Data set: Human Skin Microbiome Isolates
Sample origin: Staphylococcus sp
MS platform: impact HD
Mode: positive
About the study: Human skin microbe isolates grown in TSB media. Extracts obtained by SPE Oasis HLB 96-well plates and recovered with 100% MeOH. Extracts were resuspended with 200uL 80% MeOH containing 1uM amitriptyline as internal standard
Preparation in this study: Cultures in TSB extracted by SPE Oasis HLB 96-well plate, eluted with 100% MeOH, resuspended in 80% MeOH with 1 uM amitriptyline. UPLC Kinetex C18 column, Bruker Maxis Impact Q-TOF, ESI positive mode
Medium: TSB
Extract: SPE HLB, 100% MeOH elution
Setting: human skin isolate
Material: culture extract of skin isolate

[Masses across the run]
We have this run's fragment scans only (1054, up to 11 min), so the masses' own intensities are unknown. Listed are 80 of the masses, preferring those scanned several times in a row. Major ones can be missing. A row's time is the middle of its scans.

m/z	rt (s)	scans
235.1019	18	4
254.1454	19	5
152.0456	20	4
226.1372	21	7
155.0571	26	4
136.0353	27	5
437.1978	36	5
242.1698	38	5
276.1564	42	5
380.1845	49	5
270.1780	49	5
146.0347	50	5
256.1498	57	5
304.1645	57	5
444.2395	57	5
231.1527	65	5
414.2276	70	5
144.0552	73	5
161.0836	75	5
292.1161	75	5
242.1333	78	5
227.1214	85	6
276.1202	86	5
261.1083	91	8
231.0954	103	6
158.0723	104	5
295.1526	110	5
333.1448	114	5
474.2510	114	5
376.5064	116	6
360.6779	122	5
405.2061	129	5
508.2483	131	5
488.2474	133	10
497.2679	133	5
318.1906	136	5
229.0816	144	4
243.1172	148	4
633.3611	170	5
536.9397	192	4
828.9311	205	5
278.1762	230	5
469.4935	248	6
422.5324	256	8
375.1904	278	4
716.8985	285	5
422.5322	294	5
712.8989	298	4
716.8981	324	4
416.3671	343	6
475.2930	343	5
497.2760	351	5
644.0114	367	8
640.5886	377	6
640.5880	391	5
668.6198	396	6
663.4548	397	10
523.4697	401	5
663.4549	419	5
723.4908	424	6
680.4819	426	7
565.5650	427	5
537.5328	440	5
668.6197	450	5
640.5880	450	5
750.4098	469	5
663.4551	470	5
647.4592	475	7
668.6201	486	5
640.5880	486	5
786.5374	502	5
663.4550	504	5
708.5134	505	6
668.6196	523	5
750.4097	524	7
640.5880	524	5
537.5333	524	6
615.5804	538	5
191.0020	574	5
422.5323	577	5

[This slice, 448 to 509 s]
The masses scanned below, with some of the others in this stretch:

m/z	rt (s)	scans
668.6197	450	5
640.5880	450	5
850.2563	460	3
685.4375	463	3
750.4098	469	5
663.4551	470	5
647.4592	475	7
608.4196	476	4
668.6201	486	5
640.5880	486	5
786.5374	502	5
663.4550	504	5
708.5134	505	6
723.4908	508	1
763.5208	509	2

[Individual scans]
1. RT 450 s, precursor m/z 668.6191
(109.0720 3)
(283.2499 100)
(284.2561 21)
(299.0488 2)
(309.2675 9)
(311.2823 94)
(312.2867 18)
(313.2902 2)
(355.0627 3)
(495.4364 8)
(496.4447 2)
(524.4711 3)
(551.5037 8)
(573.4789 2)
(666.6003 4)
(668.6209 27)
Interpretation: Tentative formulas, best first: C41H82NO5+, score 0.59. The first would be C41H78O5 as [M+NH4]+.

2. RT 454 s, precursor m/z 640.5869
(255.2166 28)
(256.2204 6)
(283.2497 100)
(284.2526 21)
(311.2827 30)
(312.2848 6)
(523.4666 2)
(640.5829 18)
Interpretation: Best ion formula, uncertain: C39H78NO5+.

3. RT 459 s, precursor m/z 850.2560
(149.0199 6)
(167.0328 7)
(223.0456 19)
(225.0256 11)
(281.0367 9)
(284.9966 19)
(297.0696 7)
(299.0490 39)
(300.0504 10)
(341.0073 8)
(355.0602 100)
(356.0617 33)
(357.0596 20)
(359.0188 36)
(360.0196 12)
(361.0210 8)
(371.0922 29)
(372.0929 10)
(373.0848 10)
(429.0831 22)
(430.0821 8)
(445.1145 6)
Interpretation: Best ion formula, uncertain: C42H44NO18+. Another ion of the same compound would help confirm this.
Peak assignments: 430.0821 C13H20NO15+; 429.0831 C21H17O10+; 371.0922 C23H15O5+; 357.0596 C18H13O8+; 284.9966 C6H7NO12+•; 223.0456 C7H11O8+

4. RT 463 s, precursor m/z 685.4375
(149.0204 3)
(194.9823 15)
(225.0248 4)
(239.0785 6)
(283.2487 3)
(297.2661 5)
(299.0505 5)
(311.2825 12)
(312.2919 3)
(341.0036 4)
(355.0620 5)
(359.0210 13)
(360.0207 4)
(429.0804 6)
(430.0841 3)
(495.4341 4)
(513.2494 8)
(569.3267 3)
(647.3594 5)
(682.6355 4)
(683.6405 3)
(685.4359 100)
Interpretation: Best ion formula, uncertain: C42H63NaO4P+. Another ion of the same compound would help confirm this.

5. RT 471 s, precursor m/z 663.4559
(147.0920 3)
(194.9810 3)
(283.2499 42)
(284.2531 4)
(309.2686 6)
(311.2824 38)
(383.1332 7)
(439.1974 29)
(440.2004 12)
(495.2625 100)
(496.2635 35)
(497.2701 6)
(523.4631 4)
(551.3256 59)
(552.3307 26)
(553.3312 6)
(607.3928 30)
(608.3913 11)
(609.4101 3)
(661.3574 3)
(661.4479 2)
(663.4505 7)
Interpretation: Ion formula C42H64O4P+; adduct and structure open. Some main peaks are unassigned, so the spectrum may be mixed.

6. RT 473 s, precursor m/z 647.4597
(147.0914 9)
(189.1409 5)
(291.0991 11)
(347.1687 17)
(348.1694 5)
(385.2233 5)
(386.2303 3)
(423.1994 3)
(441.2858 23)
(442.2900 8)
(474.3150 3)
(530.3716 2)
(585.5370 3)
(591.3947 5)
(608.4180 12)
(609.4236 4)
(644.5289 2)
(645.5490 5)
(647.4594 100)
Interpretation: Mass differences fit C4H8 to 591.3947. Low-mass fragments fit 147.0914 C9H11N2+.

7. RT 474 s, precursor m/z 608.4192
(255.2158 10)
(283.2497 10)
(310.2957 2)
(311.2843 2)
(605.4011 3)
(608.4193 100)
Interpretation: Best ion formula, uncertain: C31H64NO6P2+. This scan alone may not settle the call.

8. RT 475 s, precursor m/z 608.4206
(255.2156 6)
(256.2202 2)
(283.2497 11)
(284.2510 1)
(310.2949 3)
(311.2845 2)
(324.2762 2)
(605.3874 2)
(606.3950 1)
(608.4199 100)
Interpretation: Best ion formula, uncertain: C31H64NO6P2+. This scan alone may not settle the call.

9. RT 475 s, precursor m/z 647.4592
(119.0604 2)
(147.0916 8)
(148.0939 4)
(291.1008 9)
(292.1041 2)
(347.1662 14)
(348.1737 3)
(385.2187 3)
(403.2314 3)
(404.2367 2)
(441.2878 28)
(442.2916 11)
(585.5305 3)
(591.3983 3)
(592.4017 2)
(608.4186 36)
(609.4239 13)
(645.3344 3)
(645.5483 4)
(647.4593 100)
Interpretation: Low-mass fragments fit 147.0916 C9H11N2+, 119.0604 C7H7N2+.

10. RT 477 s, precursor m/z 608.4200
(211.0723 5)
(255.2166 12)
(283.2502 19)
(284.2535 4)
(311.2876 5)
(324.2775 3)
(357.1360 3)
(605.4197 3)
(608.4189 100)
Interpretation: Best ion formula, uncertain: C31H64NO6P2+. This scan alone may not settle the call.

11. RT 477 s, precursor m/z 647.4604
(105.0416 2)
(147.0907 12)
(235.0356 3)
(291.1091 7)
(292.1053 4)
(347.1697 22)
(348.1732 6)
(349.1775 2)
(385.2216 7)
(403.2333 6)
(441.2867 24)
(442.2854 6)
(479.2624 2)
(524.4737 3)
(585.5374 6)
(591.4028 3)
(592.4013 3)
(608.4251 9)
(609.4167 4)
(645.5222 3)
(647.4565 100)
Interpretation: Best ion formula, uncertain: C42H64O3P+. This spectrum alone may not be enough to confirm it.

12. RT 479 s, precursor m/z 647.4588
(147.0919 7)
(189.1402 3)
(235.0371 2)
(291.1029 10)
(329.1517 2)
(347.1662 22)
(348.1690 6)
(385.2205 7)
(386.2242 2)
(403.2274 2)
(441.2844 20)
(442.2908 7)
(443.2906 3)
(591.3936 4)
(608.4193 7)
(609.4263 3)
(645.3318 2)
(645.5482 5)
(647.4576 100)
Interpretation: Mass differences fit C4H8 to 591.3936. Low-mass fragments fit 147.0919 C9H11N2+.

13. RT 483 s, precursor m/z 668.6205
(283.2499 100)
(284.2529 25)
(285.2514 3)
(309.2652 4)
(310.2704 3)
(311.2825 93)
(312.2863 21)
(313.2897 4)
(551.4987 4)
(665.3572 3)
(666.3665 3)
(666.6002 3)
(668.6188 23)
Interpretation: Tentative formulas, best first: C41H82NO5+, score 0.56. The first would be C41H78O5 as [M+NH4]+.

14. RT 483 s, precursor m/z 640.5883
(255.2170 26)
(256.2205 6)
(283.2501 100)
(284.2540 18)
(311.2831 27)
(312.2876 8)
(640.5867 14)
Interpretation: Best ion formula, uncertain: C39H78NO5+.

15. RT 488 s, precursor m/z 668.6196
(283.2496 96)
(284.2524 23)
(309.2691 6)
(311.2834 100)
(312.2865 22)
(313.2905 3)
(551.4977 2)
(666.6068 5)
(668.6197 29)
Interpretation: Best ion formula, uncertain: C41H82NO5+. This spectrum alone may not be enough to confirm it.

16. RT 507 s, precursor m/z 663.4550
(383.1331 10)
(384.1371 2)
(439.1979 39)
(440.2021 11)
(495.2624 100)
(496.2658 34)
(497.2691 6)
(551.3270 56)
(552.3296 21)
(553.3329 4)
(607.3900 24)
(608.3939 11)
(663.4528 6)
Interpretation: Ion formula C42H64O4P+; adduct and structure open. This scan alone may not settle the call.

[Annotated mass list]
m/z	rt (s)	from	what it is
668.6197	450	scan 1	unknown
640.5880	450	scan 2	tentatively C39H78NO5+
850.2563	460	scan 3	tentatively C42H44NO18+
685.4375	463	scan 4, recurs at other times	tentatively C42H63NaO4P+ (perhaps background, or a peak's tail)
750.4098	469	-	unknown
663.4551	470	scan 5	probably C42H64O4P+ (the spectrum may be mixed)
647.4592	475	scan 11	tentatively C42H64O3P+
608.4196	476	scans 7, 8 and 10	tentatively C31H64NO6P2+
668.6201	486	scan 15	tentatively C41H82NO5+
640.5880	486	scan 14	tentatively C39H78NO5+
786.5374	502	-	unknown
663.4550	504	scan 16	probably C42H64O4P+
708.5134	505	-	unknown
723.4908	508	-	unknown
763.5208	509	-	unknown